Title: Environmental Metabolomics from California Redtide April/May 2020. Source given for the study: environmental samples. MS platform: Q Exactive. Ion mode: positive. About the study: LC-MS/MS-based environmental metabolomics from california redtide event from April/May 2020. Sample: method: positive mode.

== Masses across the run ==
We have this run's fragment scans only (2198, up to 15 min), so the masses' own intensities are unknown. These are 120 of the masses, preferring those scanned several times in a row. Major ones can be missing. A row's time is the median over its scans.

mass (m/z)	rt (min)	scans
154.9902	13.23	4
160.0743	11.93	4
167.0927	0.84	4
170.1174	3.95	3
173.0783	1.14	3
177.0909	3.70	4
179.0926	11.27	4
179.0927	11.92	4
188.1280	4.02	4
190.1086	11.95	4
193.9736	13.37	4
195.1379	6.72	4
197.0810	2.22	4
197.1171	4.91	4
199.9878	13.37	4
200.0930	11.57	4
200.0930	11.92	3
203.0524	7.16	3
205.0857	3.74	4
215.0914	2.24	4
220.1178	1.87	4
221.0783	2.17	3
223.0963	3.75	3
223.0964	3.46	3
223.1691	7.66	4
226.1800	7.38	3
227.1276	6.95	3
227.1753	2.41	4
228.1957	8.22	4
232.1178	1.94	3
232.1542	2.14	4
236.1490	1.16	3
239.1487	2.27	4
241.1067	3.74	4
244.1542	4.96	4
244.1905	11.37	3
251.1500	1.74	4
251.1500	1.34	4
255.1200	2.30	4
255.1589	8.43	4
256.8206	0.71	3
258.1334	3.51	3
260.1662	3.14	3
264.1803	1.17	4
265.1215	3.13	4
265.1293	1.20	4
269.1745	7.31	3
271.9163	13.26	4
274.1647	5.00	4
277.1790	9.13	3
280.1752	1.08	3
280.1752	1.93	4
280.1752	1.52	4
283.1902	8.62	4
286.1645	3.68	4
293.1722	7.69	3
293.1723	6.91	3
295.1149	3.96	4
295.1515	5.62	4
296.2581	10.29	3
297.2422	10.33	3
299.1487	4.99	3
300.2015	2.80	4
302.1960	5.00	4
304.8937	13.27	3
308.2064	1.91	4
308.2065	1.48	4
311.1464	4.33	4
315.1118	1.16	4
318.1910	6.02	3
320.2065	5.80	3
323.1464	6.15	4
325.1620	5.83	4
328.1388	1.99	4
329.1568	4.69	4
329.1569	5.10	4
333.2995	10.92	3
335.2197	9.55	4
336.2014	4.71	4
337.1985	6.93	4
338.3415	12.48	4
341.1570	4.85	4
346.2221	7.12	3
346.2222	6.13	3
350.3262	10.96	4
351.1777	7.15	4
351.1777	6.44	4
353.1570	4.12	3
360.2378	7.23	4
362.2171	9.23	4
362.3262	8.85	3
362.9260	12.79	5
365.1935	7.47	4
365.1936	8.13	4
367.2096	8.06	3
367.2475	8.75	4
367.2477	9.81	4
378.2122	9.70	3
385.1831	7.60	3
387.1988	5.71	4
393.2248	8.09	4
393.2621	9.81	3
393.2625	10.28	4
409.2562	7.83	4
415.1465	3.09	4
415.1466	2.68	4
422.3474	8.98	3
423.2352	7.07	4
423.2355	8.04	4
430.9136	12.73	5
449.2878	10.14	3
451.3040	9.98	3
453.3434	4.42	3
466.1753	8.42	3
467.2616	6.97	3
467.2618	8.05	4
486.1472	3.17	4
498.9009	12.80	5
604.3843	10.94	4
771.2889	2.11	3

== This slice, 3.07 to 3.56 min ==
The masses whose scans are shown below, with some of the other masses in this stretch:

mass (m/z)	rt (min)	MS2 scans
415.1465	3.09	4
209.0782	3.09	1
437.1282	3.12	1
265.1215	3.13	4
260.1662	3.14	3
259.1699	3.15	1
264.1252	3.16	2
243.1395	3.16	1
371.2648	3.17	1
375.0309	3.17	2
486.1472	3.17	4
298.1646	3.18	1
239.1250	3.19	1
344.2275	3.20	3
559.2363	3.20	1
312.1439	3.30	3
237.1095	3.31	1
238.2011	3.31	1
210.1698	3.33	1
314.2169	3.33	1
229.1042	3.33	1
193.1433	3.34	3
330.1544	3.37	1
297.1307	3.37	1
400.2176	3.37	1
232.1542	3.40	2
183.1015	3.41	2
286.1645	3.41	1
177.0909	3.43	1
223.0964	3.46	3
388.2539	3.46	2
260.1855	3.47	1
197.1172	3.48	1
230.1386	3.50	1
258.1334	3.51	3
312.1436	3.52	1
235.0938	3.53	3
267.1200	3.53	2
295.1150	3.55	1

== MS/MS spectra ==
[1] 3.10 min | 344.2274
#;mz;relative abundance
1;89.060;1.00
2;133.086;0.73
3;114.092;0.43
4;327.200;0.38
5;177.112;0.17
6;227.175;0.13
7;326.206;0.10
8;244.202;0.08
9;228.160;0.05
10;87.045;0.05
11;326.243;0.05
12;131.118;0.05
Ion formula C14H34NO8+; adduct and structure open. Estimated probability 1.00.
Peak formulas, by exact mass: 87.045 C4H7O2+ | 89.060 C4H9O2+ | 133.086 C6H13O3+ | 177.112 C8H17O4+ | 228.160 C12H22NO3+

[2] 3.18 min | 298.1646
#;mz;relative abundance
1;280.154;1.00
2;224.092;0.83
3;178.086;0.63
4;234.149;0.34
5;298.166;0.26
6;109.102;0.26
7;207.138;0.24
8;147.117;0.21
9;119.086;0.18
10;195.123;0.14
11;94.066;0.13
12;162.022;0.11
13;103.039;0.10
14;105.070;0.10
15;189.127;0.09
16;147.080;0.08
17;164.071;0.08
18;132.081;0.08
C15H24NO5+; most likely C15H23NO5 as [M+H]+. No structure assigned. Estimated probability 0.95.
Peak formulas, by exact mass: 94.066 C6H8N+ | 103.039 C4H7O3+ (C11H17NO2 lost) | 105.070 C8H9+ (C7H15NO5 lost) | 109.102 C8H13+ (C7H11NO5 lost) | 119.086 C9H11+ (C6H13NO5 lost) | 132.081 C9H10N+ (C6H14O5 lost) | 147.080 C10H11O+ (C5H13NO4 lost) | 147.117 C11H15+ (C4H9NO5 lost) | 164.071 C9H10NO2+ (C6H14O3 lost) | 178.086 C10H12NO2+ (C5H12O3 lost) | 189.127 C13H17O+ (C2H7NO4 lost) | 195.123 C8H19O5+ (C7H5N lost) | 207.138 C13H19O2+ (C2H5NO3 lost) | 224.092 C11H14NO4+ (C4H10O lost) | 234.149 C14H20NO2+ (CH2O2 + H2O lost) | 280.154 C15H22NO4+ (H2O lost) | 298.166 C15H24NO5+ (precursor)

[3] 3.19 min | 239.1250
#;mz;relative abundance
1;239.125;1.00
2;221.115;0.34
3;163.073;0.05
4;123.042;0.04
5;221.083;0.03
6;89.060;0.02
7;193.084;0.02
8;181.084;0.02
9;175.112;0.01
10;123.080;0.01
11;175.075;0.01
C11H20NaO4+; most likely C11H20O4 as [M+Na]+. No structure assigned. Estimated probability 0.92.
Peak formulas, by exact mass: 89.060 C4H9O2+ (C7H11NaO2 lost) | 123.042 C5H8NaO2+ (C6H12O2 lost) | 163.073 C8H12NaO2+ (C3H8O2 lost) | 181.084 C8H14NaO3+ (C3H6O lost) | 193.084 C9H14NaO3+ (C2H6O lost) | 221.115 C11H18NaO3+ (H2O lost) | 239.125 C11H20NaO4+ (precursor)

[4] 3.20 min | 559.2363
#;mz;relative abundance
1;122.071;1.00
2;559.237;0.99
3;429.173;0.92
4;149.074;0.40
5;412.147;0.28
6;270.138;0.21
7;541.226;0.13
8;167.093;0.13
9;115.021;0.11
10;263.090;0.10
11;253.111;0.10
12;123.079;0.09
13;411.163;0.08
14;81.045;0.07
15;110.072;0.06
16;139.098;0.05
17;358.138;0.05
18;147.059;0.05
C23H39N6O6S2+; most likely C23H38N6O6S2 as [M+H]+. No structure assigned. Estimated probability 0.83.
Peak formulas, by exact mass: 81.045 C4H5N2+ | 110.072 C5H8N3+ | 115.021 C5H7OS+ | 122.071 C6H8N3+ | 139.098 C6H11N4+ | 147.059 C5H11N2OS+ | 167.093 C7H11N4O+ | 358.138 C14H24N5O2S2+ | 411.163 C16H31N2O6S2+ (C7H8N4 lost) | 412.147 C17H26N5O3S2+ (C6H13NO3 lost) | 429.173 C17H29N6O3S2+ (C6H10O3 lost) | 541.226 C23H37N6O5S2+ (H2O lost) | 559.237 C23H39N6O6S2+ (precursor)
Ranked candidates for C23H38N6O6S2 [M+H]+: CC(=C(CCO)SSCCNC(=O)CCNC(=O)C(O)C(C)(C)CO)N(C=O)Cc1cnc(C)nc1N (in silico) (10%) | something else (90%)

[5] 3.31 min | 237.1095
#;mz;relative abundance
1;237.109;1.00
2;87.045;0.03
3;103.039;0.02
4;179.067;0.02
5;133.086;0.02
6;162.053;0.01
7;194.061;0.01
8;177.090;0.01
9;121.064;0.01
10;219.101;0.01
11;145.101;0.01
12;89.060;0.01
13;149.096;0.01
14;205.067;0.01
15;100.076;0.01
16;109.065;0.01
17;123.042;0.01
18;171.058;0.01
Ion formula probably C11H18NaO4+. Estimated probability 0.62.
Peak formulas, by exact mass: 87.045 C4H7O2+ (C7H11NaO2 lost) | 89.060 C4H9O2+ (C7H9NaO2 lost) | 103.039 C4H7O3+ (C7H11NaO lost) | 109.065 C7H9O+ (C4H9NaO3 lost) | 121.064 C8H9O+ | 123.042 C5H8NaO2+ (C6H10O2 lost) | 133.086 C6H13O3+ (C5H5NaO lost) | 145.101 C11H13+ | 149.096 C10H13O+ | 177.090 C11H13O2+ | 179.067 C8H12NaO3+ (C3H6O lost) | 237.109 C11H18NaO4+ (precursor)

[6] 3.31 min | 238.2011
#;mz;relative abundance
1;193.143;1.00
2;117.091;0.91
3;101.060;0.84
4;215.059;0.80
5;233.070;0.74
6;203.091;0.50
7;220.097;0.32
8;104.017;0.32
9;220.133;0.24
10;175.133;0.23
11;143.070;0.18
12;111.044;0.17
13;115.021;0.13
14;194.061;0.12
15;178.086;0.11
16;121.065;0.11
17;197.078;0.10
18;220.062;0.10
Ion formula probably C11H28NO4+. A better scan would help confirm this.

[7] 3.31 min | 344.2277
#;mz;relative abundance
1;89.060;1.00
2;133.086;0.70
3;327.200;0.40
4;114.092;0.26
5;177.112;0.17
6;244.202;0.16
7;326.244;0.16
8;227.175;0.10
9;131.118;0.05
Ion formula C14H34NO8+; adduct and structure open. Estimated probability 1.00.
Peak formulas, by exact mass: 89.060 C4H9O2+ | 133.086 C6H13O3+ | 177.112 C8H17O4+

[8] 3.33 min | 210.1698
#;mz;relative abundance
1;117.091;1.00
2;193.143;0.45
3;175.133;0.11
C9H24NO4+; most likely C9H20O4 as [M+NH4]+. No structure assigned. Estimated probability 0.98.
Peak formulas, by exact mass: 117.091 C6H13O2+ | 175.133 C9H19O3+ (H2O + NH3 lost) | 193.143 C9H21O4+ (NH3 lost)
Ranked candidates for C9H20O4 [M+NH4]+: 1-[2-(2-hydroxypropoxy)propoxy]propan-2-ol, CC(O)COCC(C)OCC(C)O (12%) | 3-[3-(3-hydroxypropoxy)propoxy]propan-1-ol, OCCCOCCCOCCCO (8%) | something else (80%)

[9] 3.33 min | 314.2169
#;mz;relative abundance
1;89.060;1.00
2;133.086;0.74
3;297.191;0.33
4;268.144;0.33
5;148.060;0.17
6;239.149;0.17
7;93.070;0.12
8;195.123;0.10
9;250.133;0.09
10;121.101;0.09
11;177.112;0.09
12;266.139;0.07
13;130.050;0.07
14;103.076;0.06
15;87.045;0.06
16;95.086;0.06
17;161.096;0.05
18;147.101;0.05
C13H32NO7+; most likely C13H28O7 as [M+NH4]+. No structure assigned. Estimated probability 0.93.
Peak formulas, by exact mass: 87.045 C4H7O2+ | 89.060 C4H9O2+ | 93.070 C7H9+ | 95.086 C7H11+ | 103.076 C5H11O2+ | 133.086 C6H13O3+ | 147.101 C7H15O3+ | 161.096 C11H13O+ | 195.123 C8H19O5+ (C5H13NO2 lost) | 239.149 C10H23O6+ (C3H9NO lost) | 297.191 C13H29O7+ (NH3 lost)

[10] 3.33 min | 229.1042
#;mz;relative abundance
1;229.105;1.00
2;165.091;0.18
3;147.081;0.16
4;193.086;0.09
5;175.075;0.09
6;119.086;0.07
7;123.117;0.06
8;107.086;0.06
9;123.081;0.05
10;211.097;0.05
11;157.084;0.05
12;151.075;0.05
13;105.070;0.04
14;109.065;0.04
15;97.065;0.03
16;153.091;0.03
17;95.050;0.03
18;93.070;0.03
Ion formula probably C9H18NaO5+. Estimated probability 0.65.
Peak formulas, by exact mass: 93.070 C7H9+ | 95.050 C6H7O+ | 97.065 C6H9O+ | 105.070 C8H9+ | 107.086 C8H11+ | 109.065 C7H9O+ | 119.086 C9H11+ | 151.075 C9H11O2+ | 153.091 C9H13O2+ | 157.084 C6H14NaO3+ (C3H4O2 lost) | 229.105 C9H18NaO5+ (precursor)

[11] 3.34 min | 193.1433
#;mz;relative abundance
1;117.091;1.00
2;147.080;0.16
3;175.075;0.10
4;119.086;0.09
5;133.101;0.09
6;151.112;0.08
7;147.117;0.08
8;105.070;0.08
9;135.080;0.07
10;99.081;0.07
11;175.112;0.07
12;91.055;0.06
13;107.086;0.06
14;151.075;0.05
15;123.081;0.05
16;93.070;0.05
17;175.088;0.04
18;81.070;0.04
Comes out with scan 8, and together they fit one molecule, C9H20O4, as [M+NH4]+ there and [M+H]+ here. That would make the ion C9H21O4+.
Peak formulas, by exact mass: 81.070 C6H9+ | 91.055 C7H7+ | 93.070 C7H9+ | 99.081 C6H11O+ | 105.070 C8H9+ | 107.086 C8H11+ | 117.091 C6H13O2+ (C3H8O2 lost)

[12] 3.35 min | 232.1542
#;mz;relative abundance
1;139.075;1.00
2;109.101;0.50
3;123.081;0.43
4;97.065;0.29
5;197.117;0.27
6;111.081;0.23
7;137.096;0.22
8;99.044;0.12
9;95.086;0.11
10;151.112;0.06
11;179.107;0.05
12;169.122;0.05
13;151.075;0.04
Ion formula C11H22NO4+; adduct and structure open. Estimated probability 1.00.
Peak formulas, by exact mass: 95.086 C7H11+ (C4H11NO4 lost) | 97.065 C6H9O+ (C5H13NO3 lost) | 99.044 C5H7O2+ (C6H15NO2 lost) | 109.101 C8H13+ (C3H9NO4 lost) | 111.081 C7H11O+ (C4H11NO3 lost) | 139.075 C8H11O2+ | 151.075 C9H11O2+ | 151.112 C10H15O+ | 169.122 C10H17O2+ (CH5NO2 lost) | 179.107 C11H15O2+ (2 H2O + NH3 lost) | 197.117 C11H17O3+ (H2O + NH3 lost)

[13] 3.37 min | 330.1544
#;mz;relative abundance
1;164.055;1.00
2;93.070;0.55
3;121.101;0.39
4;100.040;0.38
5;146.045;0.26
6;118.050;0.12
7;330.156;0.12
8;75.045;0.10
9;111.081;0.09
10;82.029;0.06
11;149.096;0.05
Level 3: related to the [M+H]+ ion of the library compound, CC(=CCNC(CCC(=O)O)C(=O)O)CCC=C(C)C(=O)O, with +O (+15.9949 Da). Likely C15H23NO7, observed as [M+H]+. Reads as an extra oxygen (hydroxylated or oxidized form).
Peak formulas, by exact mass: 75.045 C3H7O2+ | 93.070 C7H9+ | 100.040 C4H6NO2+ | 111.081 C7H11O+ | 118.050 C4H8NO3+ | 146.045 C5H8NO4+ (C10H16O3 lost) | 149.096 C10H13O+ (C5H11NO6 lost) | 164.055 C5H10NO5+ (C10H14O2 lost) | 330.156 C15H24NO7+ (precursor)

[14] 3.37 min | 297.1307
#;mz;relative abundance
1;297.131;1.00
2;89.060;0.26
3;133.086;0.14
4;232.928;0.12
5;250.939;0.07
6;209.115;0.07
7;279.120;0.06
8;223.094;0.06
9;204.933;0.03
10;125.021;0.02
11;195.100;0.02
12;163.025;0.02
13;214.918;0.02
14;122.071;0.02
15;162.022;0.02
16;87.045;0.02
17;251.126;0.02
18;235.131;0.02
C13H22NaO6+; most likely C13H22O6 as [M+Na]+. No structure assigned. Estimated probability 0.93.
Peak formulas, by exact mass: 87.045 C4H7O2+ | 89.060 C4H9O2+ | 125.021 C4H6NaO3+ (C9H16O3 lost) | 133.086 C6H13O3+ (C7H9NaO3 lost) | 163.025 C5H7O6+ (C8H15Na lost) | 195.100 C9H16NaO3+ (C4H6O3 lost) | 209.115 C10H18NaO3+ (C3H4O3 lost) | 223.094 C10H16NaO4+ (C3H6O2 lost) | 235.131 C12H20NaO3+ (CH2O3 lost) | 251.126 C12H20NaO4+ (CH2O2 lost) | 297.131 C13H22NaO6+ (precursor)

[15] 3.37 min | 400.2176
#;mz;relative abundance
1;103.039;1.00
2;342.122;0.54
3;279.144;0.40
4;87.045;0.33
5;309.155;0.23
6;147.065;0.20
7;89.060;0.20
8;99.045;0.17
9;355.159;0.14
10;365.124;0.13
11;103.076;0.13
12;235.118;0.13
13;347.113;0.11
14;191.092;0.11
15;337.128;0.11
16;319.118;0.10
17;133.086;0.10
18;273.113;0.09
C16H34NO10+; most likely C16H30O10 as [M+NH4]+. No structure assigned. Estimated probability 0.80.
Peak formulas, by exact mass: 87.045 C4H7O2+ | 89.060 C4H9O2+ | 99.045 C5H7O2+ | 103.039 C4H7O3+ | 103.076 C5H11O2+ | 133.086 C6H13O3+ | 147.065 C6H11O4+ | 191.092 C8H15O5+ | 235.118 C10H19O6+ (C6H15NO4 lost) | 279.144 C12H23O7+ (C4H11NO3 lost) | 309.155 C13H25O8+ (C3H9NO2 lost)
Ranked candidates for C16H30O10 [M+NH4]+: CCOC(=O)COCCOCCOCCOCCOCCOCC(=O)O (in silico) (14%) | COC(=O)CCOCCOCCOCCOCCOCCOCC(=O)O (5%) | something else (81%)

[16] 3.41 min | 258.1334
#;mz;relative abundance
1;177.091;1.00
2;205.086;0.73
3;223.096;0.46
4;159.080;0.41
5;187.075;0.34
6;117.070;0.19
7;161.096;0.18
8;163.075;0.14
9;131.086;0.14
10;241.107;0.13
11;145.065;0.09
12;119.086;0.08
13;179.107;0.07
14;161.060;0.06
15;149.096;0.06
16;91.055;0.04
C12H20NO5+; most likely C12H16O5 as [M+NH4]+. No structure assigned. Estimated probability 0.99.
Peak formulas, by exact mass: 91.055 C7H7+ (C5H13NO5 lost) | 117.070 C9H9+ | 119.086 C9H11+ (C3H9NO5 lost) | 131.086 C10H11+ | 145.065 C10H9O+ | 149.096 C10H13O+ (C2H7NO4 lost) | 159.080 C11H11O+ | 161.060 C10H9O2+ | 161.096 C11H13O+ | 163.075 C10H11O2+ | 177.091 C11H13O2+ | 179.107 C11H15O2+ (CH5NO3 lost) | 187.075 C12H11O2+ | 205.086 C12H13O3+ (2 H2O + NH3 lost) | 223.096 C12H15O4+ (H2O + NH3 lost) | 241.107 C12H17O5+ (NH3 lost)

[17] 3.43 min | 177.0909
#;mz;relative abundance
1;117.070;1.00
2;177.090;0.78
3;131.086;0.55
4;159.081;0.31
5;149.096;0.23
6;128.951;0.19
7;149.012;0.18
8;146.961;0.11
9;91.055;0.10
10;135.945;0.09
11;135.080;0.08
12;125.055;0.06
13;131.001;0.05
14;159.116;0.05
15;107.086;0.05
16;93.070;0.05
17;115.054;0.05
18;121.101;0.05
Ion formula C11H13O2+; adduct and structure open. Estimated probability 1.00.
Peak formulas, by exact mass: 91.055 C7H7+ (C4H6O2 lost) | 93.070 C7H9+ (C4H4O2 lost) | 107.086 C8H11+ (C3H2O2 lost) | 115.054 C9H7+ (C2H6O2 lost) | 117.070 C9H9+ (C2H4O2 lost) | 131.086 C10H11+ (CH2O2 lost) | 135.080 C9H11O+ (C2H2O lost) | 149.096 C10H13O+ (CO lost) | 159.081 C11H11O+ (H2O lost) | 177.090 C11H13O2+ (precursor)

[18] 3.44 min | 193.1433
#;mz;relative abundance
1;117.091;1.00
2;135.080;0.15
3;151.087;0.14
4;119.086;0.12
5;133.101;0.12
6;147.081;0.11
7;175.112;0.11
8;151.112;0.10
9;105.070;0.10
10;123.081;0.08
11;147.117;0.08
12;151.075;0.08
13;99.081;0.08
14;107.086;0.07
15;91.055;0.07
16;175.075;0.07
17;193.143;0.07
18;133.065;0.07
Comes out with scan 8, and the two masses fit one molecule, C9H20O4, as [M+NH4]+ there and [M+H]+ here. So this ion is probably C9H21O4+.
Peak formulas, by exact mass: 91.055 C7H7+ | 99.081 C6H11O+ | 105.070 C8H9+ | 107.086 C8H11+ | 117.091 C6H13O2+ (C3H8O2 lost) | 193.143 C9H21O4+ (precursor)

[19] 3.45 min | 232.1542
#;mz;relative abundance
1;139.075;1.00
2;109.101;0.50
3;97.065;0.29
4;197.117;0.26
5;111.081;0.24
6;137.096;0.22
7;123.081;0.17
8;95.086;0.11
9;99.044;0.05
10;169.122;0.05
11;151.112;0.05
Ion formula C11H22NO4+; adduct and structure open. Estimated probability 1.00.
Peak formulas, by exact mass: 95.086 C7H11+ (C4H11NO4 lost) | 97.065 C6H9O+ (C5H13NO3 lost) | 99.044 C5H7O2+ (C6H15NO2 lost) | 109.101 C8H13+ (C3H9NO4 lost) | 111.081 C7H11O+ (C4H11NO3 lost) | 139.075 C8H11O2+ | 151.112 C10H15O+ | 169.122 C10H17O2+ (CH5NO2 lost) | 197.117 C11H17O3+ (H2O + NH3 lost)

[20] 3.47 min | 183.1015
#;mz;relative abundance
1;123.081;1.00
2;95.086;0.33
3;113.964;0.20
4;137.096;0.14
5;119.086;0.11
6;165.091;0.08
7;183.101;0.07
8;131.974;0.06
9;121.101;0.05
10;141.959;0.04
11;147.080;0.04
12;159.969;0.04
Ion formula C10H15O3+; adduct and structure open. Estimated probability 1.00.
Peak formulas, by exact mass: 95.086 C7H11+ (C3H4O3 lost) | 119.086 C9H11+ (CH2O2 + H2O lost) | 147.080 C10H11O+ (2 H2O lost) | 165.091 C10H13O2+ (H2O lost) | 183.101 C10H15O3+ (precursor)

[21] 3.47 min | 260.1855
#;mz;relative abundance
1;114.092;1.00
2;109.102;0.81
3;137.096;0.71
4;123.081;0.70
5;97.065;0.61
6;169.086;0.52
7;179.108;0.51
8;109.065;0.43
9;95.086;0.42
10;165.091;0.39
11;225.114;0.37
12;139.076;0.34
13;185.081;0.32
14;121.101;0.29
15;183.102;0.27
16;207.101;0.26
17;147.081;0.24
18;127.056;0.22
Ion formula C13H26NO4+; adduct and structure open. Estimated probability 0.99.
Peak formulas, by exact mass: 95.086 C7H11+ (C6H15NO4 lost) | 97.065 C6H9O+ (C7H17NO3 lost) | 109.065 C7H9O+ | 109.102 C8H13+ (C5H13NO4 lost) | 139.076 C8H11O2+ | 147.081 C10H11O+ | 165.091 C10H13O2+ | 183.102 C10H15O3+

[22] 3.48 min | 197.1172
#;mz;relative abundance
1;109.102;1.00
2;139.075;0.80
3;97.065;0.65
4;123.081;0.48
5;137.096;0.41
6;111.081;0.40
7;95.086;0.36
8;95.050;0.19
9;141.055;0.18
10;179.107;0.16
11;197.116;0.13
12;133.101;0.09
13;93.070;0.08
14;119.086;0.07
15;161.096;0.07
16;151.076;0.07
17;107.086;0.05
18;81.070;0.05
Ion formula C11H17O3+; adduct and structure open. Estimated probability 0.99.
Peak formulas, by exact mass: 81.070 C6H9+ (C5H8O3 lost) | 93.070 C7H9+ (C4H8O3 lost) | 95.050 C6H7O+ (C5H10O2 lost) | 95.086 C7H11+ (C4H6O3 lost) | 97.065 C6H9O+ (C5H8O2 lost) | 107.086 C8H11+ (C3H6O3 lost) | 109.102 C8H13+ (C3H4O3 lost) | 111.081 C7H11O+ (C4H6O2 lost) | 119.086 C9H11+ (C2H6O3 lost) | 133.101 C10H13+ (CH2O2 + H2O lost) | 139.075 C8H11O2+ (C3H6O lost) | 141.055 C7H9O3+ (C4H8 lost) | 151.076 C9H11O2+ (C2H6O lost) | 161.096 C11H13O+ (2 H2O lost) | 179.107 C11H15O2+ (H2O lost) | 197.116 C11H17O3+ (precursor)

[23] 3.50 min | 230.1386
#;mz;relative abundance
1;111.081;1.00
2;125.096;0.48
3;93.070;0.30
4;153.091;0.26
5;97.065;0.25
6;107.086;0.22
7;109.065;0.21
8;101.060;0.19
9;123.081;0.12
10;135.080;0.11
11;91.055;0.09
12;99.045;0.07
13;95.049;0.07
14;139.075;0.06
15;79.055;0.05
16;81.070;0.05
C11H20NO4+; most likely C11H16O4 as [M+NH4]+. No structure assigned. Estimated probability 0.96.
Peak formulas, by exact mass: 79.055 C6H7+ (C5H13NO4 lost) | 81.070 C6H9+ (C5H11NO4 lost) | 91.055 C7H7+ | 93.070 C7H9+ (C4H11NO4 lost) | 95.049 C6H7O+ (C5H13NO3 lost) | 97.065 C6H9O+ (C5H11NO3 lost) | 99.045 C5H7O2+ (C6H13NO2 lost) | 101.060 C5H9O2+ (C6H11NO2 lost) | 107.086 C8H11+ (C3H9NO4 lost) | 109.065 C7H9O+ (C4H11NO3 lost) | 111.081 C7H11O+ (C4H9NO3 lost) | 125.096 C8H13O+ (C3H7NO3 lost) | 135.080 C9H11O+ | 139.075 C8H11O2+ (C3H9NO2 lost) | 153.091 C9H13O2+ (C2H7NO2 lost)

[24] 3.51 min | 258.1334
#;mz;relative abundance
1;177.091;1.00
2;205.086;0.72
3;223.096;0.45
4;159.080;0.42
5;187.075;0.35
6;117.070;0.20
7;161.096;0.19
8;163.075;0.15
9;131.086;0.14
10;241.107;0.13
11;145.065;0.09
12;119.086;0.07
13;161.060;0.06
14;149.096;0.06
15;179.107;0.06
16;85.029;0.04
C12H20NO5+; most likely C12H16O5 as [M+NH4]+. No structure assigned. Estimated probability 0.99.
Peak formulas, by exact mass: 85.029 C4H5O2+ (C8H15NO3 lost) | 117.070 C9H9+ | 119.086 C9H11+ (C3H9NO5 lost) | 131.086 C10H11+ | 145.065 C10H9O+ | 149.096 C10H13O+ (C2H7NO4 lost) | 159.080 C11H11O+ | 161.060 C10H9O2+ | 161.096 C11H13O+ | 163.075 C10H11O2+ | 177.091 C11H13O2+ | 179.107 C11H15O2+ (CH5NO3 lost) | 187.075 C12H11O2+ | 205.086 C12H13O3+ (2 H2O + NH3 lost) | 223.096 C12H15O4+ (H2O + NH3 lost) | 241.107 C12H17O5+ (NH3 lost)

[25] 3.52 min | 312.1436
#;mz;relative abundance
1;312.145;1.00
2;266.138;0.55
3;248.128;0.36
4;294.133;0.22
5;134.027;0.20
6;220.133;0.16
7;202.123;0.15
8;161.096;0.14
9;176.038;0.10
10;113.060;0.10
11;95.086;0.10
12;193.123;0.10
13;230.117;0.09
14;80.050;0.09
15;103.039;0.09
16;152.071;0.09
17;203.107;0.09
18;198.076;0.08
Likely Domoic acid, CC(=CC=CC(C)C(=O)O)C1CNC(C(=O)O)C1CC(=O)O (C15H21NO6, [M+H]+). Estimated probability 0.73.
Peak formulas, by exact mass: 80.050 C5H6N+ | 95.086 C7H11+ | 103.039 C4H7O3+ | 113.060 C6H9O2+ (C9H13NO4 lost) | 152.071 C8H10NO2+ (C7H12O4 lost) | 161.096 C11H13O+ (C4H9NO5 lost) | 193.123 C12H17O2+ (C3H5NO4 lost) | 198.076 C9H12NO4+ (C6H10O2 lost) | 202.123 C13H16NO+ (C2H6O5 lost) | 203.107 C13H15O2+ (C2H7NO4 lost) | 220.133 C13H18NO2+ (C2H4O4 lost) | 230.117 C14H16NO2+ | 248.128 C14H18NO3+ (CH2O2 + H2O lost) | 266.138 C14H20NO4+ (CH2O2 lost) | 294.133 C15H20NO5+ (H2O lost) | 312.145 C15H22NO6+ (precursor)
Ranked candidates for C15H21NO6 [M+H]+: Domoic acid, CC(=CC=CC(C)C(=O)O)C1CNC(C(=O)O)C1CC(=O)O (73%) | something else (27%)

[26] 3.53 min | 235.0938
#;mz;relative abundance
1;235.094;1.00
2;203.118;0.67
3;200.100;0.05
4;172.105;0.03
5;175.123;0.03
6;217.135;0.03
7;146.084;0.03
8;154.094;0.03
Elutes with scan 23, and together they fit one molecule, C11H16O4, as [M+NH4]+ there and [M+Na]+ here. The ion is then C11H16NaO4+.

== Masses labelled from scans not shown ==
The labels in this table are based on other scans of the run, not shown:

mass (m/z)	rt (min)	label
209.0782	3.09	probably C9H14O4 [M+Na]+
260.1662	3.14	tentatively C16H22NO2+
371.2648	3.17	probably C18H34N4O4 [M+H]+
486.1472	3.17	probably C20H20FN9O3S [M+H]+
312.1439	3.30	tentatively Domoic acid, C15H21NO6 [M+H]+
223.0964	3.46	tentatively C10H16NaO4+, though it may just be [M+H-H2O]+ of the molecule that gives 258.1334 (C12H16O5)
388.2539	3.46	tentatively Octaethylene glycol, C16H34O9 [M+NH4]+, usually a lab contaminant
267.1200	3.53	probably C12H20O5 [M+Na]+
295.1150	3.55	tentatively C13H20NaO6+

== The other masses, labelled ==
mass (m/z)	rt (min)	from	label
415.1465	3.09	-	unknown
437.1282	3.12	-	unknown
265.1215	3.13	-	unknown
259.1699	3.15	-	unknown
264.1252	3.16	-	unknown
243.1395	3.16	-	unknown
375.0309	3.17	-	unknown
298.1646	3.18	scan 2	probably C15H23NO5 [M+H]+
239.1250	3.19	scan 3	probably C11H20O4 [M+Na]+
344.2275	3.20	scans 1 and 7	C14H34NO8+, in a PEG-type series, so probably a contaminant
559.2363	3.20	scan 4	probably C23H38N6O6S2 [M+H]+
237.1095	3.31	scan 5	tentatively C11H18NaO4+
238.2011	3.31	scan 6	tentatively C11H28NO4+
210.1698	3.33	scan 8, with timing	probably [M+NH4]+ of the molecule that gives 193.1433 (C9H20O4)
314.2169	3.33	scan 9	probably C13H28O7 [M+NH4]+
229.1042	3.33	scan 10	tentatively C9H18NaO5+
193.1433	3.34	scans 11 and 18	probably C9H20O4 [M+H]+
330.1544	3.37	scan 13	probably C15H23NO7 [M+H]+
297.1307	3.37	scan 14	probably C13H22O6 [M+Na]+
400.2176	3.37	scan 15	probably C16H30O10 [M+NH4]+
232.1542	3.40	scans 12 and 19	C11H22NO4+
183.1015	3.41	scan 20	C10H15O3+
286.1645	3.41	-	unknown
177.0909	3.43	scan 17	C11H13O2+
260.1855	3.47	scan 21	C13H26NO4+
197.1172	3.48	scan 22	C11H17O3+
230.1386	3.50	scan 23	probably C11H16O4 [M+NH4]+
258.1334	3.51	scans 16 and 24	probably C12H16O5 [M+NH4]+
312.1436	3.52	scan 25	likely Domoic acid, C15H21NO6 [M+H]+
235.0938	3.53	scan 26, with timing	probably [M+Na]+ of the molecule that gives 230.1386 (C11H16O4)

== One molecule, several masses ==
- At 3.34 min, 2 masses probably come from one molecule, C9H20O4: 193.1433 [M+H]+ and 210.1698 [M+NH4]+.
- At 3.50 min, 2 masses probably come from one molecule, C11H16O4: 230.1386 [M+NH4]+ and 235.0938 [M+Na]+.